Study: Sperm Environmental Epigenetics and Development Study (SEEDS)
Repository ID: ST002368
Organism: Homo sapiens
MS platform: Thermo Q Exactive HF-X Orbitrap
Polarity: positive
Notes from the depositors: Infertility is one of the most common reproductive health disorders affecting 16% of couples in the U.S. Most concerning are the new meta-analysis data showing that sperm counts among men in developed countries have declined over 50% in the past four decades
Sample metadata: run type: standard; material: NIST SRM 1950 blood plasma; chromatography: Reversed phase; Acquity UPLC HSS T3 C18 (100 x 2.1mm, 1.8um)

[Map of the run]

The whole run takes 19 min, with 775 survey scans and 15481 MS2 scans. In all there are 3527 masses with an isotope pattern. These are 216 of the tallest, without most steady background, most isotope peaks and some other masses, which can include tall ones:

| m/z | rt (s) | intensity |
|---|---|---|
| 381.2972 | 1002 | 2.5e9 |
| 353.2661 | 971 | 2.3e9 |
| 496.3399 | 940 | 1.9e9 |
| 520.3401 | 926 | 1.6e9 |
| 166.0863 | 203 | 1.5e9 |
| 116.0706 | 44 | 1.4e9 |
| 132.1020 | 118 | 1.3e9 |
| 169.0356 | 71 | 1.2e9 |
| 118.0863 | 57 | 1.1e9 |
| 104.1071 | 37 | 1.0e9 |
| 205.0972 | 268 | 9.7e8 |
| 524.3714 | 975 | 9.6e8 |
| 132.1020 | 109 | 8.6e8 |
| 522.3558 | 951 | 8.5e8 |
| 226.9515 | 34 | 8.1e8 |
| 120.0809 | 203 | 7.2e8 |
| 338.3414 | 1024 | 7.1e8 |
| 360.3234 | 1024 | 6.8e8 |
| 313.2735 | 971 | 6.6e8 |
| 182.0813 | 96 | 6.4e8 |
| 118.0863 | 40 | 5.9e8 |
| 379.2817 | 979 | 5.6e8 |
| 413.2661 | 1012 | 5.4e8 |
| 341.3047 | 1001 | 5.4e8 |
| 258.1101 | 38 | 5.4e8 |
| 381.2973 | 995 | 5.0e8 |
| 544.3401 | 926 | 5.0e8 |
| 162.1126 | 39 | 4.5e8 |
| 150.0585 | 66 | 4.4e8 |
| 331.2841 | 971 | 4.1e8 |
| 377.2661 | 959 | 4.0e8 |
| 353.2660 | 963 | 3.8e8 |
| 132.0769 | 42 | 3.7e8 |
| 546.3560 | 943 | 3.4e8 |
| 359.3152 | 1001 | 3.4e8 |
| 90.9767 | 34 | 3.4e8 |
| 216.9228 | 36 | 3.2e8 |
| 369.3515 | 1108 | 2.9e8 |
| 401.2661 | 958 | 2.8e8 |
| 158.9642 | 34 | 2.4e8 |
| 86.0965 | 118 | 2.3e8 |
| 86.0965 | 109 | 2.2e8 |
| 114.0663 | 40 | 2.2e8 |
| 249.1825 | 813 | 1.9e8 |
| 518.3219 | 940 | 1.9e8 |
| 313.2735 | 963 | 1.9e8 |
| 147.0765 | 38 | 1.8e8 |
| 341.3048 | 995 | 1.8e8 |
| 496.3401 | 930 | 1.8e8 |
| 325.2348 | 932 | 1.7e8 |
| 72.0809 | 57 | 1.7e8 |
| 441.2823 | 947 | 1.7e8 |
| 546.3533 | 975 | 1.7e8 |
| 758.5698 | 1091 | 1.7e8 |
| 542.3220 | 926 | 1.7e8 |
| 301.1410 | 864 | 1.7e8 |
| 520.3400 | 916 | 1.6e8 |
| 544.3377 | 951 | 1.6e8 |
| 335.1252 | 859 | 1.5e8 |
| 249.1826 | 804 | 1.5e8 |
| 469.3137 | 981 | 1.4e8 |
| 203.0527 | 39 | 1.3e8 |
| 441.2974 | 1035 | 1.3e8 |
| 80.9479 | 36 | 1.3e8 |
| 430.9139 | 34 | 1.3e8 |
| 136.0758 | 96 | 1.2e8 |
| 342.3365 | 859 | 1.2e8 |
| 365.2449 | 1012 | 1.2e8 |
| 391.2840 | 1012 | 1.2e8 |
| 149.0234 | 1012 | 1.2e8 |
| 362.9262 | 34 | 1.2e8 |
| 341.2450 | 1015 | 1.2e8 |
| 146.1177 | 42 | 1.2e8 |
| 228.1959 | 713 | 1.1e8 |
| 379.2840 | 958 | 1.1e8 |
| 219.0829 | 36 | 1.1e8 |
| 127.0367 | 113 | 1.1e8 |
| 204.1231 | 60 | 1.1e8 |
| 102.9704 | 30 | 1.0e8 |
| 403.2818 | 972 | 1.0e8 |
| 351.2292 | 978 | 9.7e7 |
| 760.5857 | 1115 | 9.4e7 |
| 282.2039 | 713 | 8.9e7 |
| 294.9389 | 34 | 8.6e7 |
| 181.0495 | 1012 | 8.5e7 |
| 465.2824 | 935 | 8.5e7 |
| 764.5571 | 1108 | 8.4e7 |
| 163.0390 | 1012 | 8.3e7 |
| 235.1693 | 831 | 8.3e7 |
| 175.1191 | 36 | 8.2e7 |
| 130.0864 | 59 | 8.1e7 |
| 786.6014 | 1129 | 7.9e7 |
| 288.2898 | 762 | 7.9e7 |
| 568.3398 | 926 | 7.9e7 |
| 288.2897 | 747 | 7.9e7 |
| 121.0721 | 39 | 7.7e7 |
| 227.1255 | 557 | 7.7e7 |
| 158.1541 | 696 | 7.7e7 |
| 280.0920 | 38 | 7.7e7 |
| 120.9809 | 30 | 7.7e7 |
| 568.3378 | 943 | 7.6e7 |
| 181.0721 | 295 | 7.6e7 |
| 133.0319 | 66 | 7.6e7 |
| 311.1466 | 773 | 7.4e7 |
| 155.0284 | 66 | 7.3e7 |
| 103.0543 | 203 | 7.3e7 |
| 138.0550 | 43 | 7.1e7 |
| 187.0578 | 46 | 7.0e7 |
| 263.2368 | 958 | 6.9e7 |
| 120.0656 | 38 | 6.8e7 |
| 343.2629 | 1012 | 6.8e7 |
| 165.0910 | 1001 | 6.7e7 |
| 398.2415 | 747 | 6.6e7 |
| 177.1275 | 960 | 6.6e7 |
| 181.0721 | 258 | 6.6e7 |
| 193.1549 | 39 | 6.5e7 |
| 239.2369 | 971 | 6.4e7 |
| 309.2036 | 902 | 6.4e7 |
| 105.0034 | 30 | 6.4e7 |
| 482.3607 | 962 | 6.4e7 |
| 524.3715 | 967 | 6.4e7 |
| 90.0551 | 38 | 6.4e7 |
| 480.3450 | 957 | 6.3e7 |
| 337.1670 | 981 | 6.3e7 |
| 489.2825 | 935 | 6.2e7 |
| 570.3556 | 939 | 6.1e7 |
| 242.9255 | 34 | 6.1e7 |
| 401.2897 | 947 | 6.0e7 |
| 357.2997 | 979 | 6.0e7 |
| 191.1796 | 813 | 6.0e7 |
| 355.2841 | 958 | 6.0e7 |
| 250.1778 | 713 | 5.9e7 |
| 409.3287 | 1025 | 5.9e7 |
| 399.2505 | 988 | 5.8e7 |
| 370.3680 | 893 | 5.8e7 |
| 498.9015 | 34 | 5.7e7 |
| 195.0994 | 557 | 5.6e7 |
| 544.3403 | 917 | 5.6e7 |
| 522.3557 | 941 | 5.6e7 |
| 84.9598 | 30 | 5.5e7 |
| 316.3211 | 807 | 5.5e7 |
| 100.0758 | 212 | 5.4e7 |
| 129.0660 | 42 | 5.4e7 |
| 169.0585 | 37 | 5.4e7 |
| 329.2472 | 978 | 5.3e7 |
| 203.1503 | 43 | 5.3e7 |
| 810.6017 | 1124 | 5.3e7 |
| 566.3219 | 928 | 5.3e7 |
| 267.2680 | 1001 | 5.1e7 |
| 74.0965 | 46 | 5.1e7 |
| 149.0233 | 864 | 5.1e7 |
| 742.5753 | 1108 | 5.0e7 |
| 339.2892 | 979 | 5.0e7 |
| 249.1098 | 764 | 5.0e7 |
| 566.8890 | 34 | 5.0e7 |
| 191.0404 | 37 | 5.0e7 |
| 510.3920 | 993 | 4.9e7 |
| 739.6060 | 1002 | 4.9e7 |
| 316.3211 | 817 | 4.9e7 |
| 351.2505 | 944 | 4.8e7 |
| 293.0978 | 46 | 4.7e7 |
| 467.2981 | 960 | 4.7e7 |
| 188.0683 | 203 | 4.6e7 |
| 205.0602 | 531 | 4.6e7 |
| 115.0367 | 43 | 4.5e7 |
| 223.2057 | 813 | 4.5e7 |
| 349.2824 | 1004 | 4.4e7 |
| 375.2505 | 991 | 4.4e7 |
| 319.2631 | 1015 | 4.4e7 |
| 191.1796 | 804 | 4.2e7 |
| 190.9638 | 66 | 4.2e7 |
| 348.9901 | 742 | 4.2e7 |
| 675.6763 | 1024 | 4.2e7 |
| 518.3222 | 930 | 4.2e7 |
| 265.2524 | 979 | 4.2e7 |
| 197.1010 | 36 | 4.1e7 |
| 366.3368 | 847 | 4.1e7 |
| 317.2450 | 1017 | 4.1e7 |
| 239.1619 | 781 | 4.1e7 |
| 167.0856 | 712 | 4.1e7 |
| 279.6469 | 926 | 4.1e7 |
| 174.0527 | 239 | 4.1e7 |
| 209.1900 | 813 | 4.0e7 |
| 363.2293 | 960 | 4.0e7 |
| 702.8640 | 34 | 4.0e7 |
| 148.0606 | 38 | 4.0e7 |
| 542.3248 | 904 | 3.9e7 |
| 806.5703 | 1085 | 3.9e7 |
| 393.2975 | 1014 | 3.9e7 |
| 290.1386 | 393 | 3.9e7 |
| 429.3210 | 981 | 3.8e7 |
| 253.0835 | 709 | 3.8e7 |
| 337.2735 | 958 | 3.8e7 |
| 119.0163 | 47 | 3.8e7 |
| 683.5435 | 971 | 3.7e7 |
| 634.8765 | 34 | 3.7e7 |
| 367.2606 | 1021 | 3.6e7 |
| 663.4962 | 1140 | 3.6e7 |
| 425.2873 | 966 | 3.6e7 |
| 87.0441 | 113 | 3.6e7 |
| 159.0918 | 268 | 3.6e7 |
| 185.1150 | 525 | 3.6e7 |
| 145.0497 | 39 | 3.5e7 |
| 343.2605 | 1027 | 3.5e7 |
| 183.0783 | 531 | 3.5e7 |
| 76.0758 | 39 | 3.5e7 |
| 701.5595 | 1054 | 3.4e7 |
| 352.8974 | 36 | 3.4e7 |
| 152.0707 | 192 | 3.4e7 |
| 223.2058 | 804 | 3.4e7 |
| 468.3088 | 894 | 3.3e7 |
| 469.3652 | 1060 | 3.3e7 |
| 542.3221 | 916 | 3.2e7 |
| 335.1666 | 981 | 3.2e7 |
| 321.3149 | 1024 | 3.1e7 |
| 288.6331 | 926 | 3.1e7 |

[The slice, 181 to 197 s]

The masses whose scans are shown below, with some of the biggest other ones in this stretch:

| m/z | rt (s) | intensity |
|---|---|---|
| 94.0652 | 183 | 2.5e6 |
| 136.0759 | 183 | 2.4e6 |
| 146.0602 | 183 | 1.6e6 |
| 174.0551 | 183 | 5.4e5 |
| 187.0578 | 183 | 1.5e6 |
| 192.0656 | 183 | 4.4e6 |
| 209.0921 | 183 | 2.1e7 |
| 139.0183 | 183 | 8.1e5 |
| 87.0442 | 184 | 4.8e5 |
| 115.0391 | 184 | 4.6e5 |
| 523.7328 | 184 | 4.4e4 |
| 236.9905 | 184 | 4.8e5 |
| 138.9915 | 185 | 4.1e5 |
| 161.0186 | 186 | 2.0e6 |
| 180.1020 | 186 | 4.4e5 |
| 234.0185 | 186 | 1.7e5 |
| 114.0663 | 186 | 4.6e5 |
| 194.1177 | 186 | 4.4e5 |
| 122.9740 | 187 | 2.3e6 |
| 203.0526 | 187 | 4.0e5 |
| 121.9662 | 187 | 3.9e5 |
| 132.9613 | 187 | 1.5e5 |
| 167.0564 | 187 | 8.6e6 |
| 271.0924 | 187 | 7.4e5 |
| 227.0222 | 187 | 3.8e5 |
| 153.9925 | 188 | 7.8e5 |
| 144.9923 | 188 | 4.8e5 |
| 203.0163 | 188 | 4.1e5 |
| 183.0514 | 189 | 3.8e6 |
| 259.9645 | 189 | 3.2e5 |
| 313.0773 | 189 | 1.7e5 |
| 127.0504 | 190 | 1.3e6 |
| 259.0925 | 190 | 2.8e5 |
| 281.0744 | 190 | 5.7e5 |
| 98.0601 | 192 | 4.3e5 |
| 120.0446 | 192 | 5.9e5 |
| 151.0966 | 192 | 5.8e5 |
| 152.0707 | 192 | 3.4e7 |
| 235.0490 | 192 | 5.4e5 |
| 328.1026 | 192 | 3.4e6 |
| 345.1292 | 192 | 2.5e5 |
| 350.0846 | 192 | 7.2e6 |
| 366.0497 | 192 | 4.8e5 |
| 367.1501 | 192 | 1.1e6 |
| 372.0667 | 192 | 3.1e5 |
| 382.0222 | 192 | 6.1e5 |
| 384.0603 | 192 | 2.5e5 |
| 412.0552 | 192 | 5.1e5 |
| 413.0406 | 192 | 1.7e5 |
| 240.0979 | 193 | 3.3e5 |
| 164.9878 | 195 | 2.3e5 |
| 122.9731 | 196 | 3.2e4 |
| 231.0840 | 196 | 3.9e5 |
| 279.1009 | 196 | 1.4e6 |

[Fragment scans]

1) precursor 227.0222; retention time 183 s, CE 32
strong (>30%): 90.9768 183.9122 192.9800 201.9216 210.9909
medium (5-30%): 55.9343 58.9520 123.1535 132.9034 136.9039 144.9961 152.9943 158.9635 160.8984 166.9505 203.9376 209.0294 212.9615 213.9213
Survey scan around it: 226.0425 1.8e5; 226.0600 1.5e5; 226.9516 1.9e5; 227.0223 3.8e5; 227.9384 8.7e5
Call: Likely inorganic or metal-containing ion. (p = 0.80) The spectrum may be mixed.

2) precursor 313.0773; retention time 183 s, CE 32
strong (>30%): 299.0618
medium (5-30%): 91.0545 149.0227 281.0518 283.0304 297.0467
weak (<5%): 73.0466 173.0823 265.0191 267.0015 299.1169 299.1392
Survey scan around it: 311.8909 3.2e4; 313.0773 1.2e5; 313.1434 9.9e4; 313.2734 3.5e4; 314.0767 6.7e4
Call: Low-mass fragments fit 91.0545 C7H7+. The spectrum may be mixed.

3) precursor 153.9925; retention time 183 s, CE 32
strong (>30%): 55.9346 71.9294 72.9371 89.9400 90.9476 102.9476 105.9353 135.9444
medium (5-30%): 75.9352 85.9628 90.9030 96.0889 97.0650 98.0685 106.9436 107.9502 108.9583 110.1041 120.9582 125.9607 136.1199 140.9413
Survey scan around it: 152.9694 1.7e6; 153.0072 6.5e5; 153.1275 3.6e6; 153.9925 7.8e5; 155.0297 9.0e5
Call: Likely inorganic or metal-containing ion. (p = 0.80) The spectrum may be mixed.

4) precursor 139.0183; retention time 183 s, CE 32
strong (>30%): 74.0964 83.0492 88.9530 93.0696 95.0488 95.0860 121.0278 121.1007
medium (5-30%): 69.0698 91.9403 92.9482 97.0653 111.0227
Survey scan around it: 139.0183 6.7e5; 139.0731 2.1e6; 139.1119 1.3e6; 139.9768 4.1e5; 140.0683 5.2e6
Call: No annotation. The spectrum may be mixed.

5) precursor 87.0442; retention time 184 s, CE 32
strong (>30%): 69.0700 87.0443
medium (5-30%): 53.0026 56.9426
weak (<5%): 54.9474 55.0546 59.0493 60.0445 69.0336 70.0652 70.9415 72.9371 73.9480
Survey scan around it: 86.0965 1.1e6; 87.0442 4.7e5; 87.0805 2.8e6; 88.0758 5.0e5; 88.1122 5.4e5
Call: Best ion formula, uncertain: C4H7O2+. The call may need more than this one scan. Some main peaks are unassigned, so the spectrum may be mixed. The spectrum may be mixed.

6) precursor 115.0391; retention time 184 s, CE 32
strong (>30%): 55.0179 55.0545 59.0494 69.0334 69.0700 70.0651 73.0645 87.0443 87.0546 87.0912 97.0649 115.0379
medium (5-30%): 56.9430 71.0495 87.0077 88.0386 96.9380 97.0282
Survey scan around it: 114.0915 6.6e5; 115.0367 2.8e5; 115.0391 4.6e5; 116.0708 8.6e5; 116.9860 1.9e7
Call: Mass differences fit CO to 87.0443, CH2O2 to 69.0334, C2H4O2 to 55.0179. Low-mass fragments fit 97.0282 C5H5O2+, 87.0443 C4H7O2+, 87.0077 C3H3O3+, 71.0495 C4H7O+, 69.0334 C4H5O+, 59.0494 C3H7O+, 55.0545 C4H7+, 55.0179 C3H3O+. The spectrum may be mixed.

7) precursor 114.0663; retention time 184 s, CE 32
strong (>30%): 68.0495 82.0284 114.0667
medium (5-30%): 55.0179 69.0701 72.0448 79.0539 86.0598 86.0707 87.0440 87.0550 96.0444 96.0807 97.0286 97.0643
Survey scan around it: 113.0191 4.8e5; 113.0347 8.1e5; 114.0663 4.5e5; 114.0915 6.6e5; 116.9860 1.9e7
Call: Composition C4H8N3O+; not identified further. The spectrum may be mixed.

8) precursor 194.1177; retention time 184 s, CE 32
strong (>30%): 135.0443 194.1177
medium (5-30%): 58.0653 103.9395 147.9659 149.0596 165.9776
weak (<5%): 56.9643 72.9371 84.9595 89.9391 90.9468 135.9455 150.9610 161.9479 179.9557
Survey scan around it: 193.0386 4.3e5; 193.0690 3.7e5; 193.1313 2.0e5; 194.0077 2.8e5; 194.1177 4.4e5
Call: Best ion formula, uncertain: C11H16NO2+. (p = 0.86) The spectrum may be mixed.
Annotated peaks: 58.0653 = C3H8N+; 135.0443 = C8H7O2+; 149.0596 = C9H9O2+; 194.1177 = C11H16NO2+ precursor

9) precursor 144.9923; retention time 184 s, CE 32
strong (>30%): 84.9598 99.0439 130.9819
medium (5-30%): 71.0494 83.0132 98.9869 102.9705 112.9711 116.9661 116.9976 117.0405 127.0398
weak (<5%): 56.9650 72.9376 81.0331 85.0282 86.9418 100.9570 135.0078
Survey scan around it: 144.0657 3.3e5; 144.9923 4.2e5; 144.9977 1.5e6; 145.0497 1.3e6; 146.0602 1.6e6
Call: Likely inorganic or metal-containing ion. (p = 0.80) The spectrum may be mixed.

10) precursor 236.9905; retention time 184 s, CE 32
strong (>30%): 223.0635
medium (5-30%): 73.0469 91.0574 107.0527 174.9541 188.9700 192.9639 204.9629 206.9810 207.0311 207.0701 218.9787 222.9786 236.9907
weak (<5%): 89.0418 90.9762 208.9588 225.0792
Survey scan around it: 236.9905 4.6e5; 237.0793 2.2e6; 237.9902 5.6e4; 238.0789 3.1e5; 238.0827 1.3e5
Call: Likely siloxane background ion. (p = 0.95) The spectrum may be mixed.

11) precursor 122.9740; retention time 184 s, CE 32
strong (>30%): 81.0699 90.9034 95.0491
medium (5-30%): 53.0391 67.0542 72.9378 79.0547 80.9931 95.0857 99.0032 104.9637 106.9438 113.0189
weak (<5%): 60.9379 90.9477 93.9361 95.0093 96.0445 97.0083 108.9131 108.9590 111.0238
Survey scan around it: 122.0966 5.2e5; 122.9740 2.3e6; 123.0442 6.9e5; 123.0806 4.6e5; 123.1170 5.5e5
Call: Unassigned. The spectrum may be mixed.

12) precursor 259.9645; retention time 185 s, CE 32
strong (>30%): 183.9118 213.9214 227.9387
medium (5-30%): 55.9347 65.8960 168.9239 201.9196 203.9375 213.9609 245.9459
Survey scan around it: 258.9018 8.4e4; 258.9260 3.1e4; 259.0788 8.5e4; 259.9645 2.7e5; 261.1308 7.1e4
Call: Likely inorganic or metal-containing ion. (p = 0.80)

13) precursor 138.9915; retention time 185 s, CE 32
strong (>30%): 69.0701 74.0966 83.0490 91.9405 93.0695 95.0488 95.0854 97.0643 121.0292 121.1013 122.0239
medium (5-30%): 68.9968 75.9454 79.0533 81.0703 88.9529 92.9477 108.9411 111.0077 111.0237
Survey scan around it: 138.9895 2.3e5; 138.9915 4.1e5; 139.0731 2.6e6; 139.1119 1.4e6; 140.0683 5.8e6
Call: Unassigned. The spectrum may be mixed.

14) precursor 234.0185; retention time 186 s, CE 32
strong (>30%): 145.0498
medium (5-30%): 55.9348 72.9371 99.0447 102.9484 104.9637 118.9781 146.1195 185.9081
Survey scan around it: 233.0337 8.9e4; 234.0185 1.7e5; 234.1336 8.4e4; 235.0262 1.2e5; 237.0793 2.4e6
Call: Low-mass fragments fit 145.0498 C6H9O4+, 99.0447 C5H7O2+.

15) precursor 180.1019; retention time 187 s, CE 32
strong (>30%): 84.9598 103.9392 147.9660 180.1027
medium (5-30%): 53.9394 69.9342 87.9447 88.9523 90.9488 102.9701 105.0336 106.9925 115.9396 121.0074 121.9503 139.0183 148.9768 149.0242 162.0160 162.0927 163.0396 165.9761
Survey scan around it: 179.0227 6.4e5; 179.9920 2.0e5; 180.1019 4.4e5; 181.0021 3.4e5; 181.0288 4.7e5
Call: Composition C10H14NO2+; not identified further. This scan alone may not settle the call. Some main peaks are unassigned, so the spectrum may be mixed. The spectrum may be mixed.

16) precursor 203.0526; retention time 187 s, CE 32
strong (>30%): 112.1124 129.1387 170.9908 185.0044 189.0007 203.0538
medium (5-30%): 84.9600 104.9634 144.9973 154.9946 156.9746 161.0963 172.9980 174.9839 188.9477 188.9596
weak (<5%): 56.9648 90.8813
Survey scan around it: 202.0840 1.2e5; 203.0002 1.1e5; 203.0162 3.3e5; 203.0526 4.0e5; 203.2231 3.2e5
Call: No confident match or formula. The spectrum may be mixed.

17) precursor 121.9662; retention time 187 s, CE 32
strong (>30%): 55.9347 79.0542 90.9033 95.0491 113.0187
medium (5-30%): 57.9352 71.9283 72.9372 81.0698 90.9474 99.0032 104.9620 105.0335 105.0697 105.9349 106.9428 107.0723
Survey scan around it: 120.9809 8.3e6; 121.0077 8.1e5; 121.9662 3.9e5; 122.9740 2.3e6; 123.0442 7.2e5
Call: Unknown. The spectrum may be mixed.

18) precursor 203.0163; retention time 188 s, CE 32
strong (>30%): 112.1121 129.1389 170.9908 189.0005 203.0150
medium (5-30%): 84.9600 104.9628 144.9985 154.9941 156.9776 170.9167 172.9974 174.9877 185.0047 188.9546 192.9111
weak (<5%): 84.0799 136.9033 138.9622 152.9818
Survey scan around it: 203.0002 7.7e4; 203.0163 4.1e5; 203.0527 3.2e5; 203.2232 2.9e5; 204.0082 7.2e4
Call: Mass differences fit CH4O to 170.9908. The spectrum may be mixed.

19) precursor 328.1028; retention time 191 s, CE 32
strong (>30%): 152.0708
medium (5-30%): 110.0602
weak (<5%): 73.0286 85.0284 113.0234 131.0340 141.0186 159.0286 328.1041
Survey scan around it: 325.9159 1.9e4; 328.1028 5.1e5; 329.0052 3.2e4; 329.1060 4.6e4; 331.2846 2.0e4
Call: Acetaminophen glucuronide, C14H17NO8, [M+H]+, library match (level 2). SMILES CC(=O)Nc1ccc(OC2OC(C(=O)O)C(O)C(O)C2O)cc1 No standard was run, so an isomer is possible. Belongs to Organic oxygen compounds > Organooxygen compounds.
Annotated peaks: 73.0286 = C3H5O2+; 85.0284 = C4H5O2+; 110.0602 = C6H8NO+; 113.0234 = C5H5O3+; 131.0340 = C5H7O4+; 141.0186 = C6H5O4+; 152.0708 = C8H10NO2+; 159.0286 = C6H7O5+; 328.1041 = C14H18NO8+ precursor

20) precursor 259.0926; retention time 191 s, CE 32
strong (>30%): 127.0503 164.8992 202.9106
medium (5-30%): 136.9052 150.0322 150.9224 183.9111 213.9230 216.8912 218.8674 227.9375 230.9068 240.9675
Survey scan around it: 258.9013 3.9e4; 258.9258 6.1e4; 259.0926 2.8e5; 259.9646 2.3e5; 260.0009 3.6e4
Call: C10H15N2O6+; most likely C10H14N2O6 as [M+H]+. No structure assigned.

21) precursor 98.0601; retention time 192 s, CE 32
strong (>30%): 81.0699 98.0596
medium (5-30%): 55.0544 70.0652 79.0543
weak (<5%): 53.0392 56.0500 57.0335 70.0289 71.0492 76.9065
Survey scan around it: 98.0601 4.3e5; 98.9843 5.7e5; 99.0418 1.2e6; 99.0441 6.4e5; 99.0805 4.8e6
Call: Best ion formula, uncertain: C5H8NO+. Possibly formed in the source. Some main peaks are unassigned, so the spectrum may be mixed.

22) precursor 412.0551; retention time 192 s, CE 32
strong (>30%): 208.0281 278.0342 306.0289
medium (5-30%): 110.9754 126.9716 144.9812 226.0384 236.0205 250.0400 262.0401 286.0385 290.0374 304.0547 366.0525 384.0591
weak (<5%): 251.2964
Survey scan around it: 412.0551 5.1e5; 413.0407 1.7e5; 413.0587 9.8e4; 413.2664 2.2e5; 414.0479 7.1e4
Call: Not annotated.

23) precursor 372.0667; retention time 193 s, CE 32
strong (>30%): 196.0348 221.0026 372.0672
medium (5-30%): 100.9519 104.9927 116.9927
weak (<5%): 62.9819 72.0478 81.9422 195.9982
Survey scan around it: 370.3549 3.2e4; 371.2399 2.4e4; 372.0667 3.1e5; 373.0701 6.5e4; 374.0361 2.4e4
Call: Comes out with scan 19, and together they fit one molecule, C14H17NO8, as [M+H]+ there and [M+2Na-H]+ here. From this scan alone: Mass differences fit C6H8O6 to 196.0348.

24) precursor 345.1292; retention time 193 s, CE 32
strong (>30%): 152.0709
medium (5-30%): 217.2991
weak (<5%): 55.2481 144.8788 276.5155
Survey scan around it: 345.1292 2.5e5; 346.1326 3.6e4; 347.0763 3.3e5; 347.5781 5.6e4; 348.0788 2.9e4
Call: Appears at about the same time as scan 19, and the two masses fit one molecule, C14H17NO8, as [M+H]+ there and [M+NH4]+ here. That would make the ion C14H21N2O8+.
Annotated peaks: 152.0709 = C8H10NO2+

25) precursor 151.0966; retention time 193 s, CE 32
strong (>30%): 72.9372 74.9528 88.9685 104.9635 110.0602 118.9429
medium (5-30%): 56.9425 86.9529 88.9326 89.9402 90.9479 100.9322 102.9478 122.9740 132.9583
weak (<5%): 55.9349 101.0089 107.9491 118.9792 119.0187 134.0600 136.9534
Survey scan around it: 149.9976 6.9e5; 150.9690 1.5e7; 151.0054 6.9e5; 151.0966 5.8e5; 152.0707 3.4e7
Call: Likely inorganic or metal-containing ion. (p = 0.80) The spectrum may be mixed.

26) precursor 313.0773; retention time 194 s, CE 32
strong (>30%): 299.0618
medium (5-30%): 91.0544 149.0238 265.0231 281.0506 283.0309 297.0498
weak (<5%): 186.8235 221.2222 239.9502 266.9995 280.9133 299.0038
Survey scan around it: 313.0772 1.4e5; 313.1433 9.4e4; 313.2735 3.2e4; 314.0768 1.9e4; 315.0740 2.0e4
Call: Mass differences fit CH4O to 281.0506. Low-mass fragments fit 91.0544 C7H7+.

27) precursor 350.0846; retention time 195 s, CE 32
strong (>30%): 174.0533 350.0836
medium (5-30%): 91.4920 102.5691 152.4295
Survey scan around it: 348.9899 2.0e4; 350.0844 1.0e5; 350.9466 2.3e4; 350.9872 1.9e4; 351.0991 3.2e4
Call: Elutes with scan 19, and together they fit one molecule, C14H17NO8, as [M+H]+ there and [M+Na]+ here. [M+Na]+ of C14H17NO8; a weak lead is Acetaminophen glucuronide, CC(=O)Nc1ccc(OC2OC(C(=O)O)C(O)C(O)C2O)cc1 or something close to it. (p = 0.69). Likely class: Organooxygen compounds. This scan alone may not settle the call.
Annotated peaks: 174.0533 = C8H9NNaO2+; 350.0836 = C14H17NNaO8+ precursor

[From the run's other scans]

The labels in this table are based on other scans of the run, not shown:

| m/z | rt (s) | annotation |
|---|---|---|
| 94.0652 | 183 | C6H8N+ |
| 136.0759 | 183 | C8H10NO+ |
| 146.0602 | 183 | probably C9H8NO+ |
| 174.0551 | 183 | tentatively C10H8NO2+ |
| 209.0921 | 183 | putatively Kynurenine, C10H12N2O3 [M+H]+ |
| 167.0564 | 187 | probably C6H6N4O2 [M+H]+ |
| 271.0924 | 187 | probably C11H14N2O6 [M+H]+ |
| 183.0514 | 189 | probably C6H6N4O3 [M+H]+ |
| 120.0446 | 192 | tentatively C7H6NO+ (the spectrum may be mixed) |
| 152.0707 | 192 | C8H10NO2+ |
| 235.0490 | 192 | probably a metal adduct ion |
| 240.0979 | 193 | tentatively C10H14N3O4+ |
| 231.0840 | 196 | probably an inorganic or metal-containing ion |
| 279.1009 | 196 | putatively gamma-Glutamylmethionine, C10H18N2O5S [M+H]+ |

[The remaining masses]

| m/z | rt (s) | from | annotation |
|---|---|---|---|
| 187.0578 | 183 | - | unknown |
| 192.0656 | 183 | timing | probably [M+H-NH3]+ of the molecule that gives 209.0921 (putatively Kynurenine) |
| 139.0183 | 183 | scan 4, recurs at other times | unknown (perhaps background, or a peak's tail) |
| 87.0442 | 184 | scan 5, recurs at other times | tentatively C4H7O2+ (the spectrum may be mixed) (perhaps background, or a peak's tail) |
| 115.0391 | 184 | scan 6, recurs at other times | unknown (perhaps background, or a peak's tail) |
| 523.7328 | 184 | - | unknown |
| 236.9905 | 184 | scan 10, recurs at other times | probably a siloxane background ion (perhaps background, or a peak's tail) |
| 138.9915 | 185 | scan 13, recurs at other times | unknown (perhaps background, or a peak's tail) |
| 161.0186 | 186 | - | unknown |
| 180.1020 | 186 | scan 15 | probably C10H14NO2+ (the spectrum may be mixed) |
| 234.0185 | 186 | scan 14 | unknown |
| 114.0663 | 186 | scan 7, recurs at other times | probably C4H8N3O+ (the spectrum may be mixed) (perhaps background, or a peak's tail) |
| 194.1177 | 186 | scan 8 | tentatively C11H16NO2+ (the spectrum may be mixed) |
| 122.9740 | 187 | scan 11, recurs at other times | unknown (perhaps background, or a peak's tail) |
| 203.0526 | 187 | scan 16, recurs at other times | unknown (perhaps background, or a peak's tail) |
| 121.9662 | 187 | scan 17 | unknown |
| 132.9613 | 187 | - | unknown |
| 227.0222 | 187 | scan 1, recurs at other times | probably an inorganic or metal-containing ion (perhaps background, or a peak's tail) |
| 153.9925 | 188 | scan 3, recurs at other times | probably an inorganic or metal-containing ion (perhaps background, or a peak's tail) |
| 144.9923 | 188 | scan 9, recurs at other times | probably an inorganic or metal-containing ion (perhaps background, or a peak's tail) |
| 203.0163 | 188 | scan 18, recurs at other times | unknown (perhaps background, or a peak's tail) |
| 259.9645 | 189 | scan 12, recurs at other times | probably an inorganic or metal-containing ion (perhaps background, or a peak's tail) |
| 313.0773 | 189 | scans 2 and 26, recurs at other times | unknown (perhaps background, or a peak's tail) |
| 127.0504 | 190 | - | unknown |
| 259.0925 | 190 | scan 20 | probably C10H14N2O6 [M+H]+ |
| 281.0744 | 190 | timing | probably [M+Na]+ of the molecule that gives 259.0925 (C10H14N2O6) |
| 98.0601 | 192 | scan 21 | tentatively C5H8NO+ (the spectrum may be mixed) |
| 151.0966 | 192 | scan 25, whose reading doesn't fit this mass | unknown |
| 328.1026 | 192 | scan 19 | putatively Acetaminophen glucuronide or an isomer, C14H17NO8 [M+H]+ |
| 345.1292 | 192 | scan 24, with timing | probably [M+NH4]+ of the molecule that gives 328.1026 (putatively Acetaminophen glucuronide or an isomer) |
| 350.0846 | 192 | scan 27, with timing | probably [M+Na]+ of the molecule that gives 328.1026 (putatively Acetaminophen glucuronide or an isomer) |
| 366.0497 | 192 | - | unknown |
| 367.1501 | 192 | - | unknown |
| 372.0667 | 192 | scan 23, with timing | probably [M+2Na-H]+ of the molecule that gives 328.1026 (putatively Acetaminophen glucuronide or an isomer) |
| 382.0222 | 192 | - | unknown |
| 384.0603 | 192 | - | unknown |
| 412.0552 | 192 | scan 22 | unknown |
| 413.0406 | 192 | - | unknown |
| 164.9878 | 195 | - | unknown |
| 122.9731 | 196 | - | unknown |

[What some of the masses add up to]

- At 183 s, 2 masses probably come from one molecule, putatively Kynurenine (C10H12N2O3): 209.0921 [M+H]+ and 192.0656 [M+H-NH3]+.
- At 190 s, 2 masses probably come from one molecule, C10H14N2O6: 259.0925 [M+H]+ and 281.0744 [M+Na]+.
- At 192 s, 4 masses probably come from one molecule, putatively Acetaminophen glucuronide or an isomer (C14H17NO8): 328.1026 [M+H]+, 350.0846 [M+Na]+, 345.1292 [M+NH4]+ and 372.0667 [M+2Na-H]+.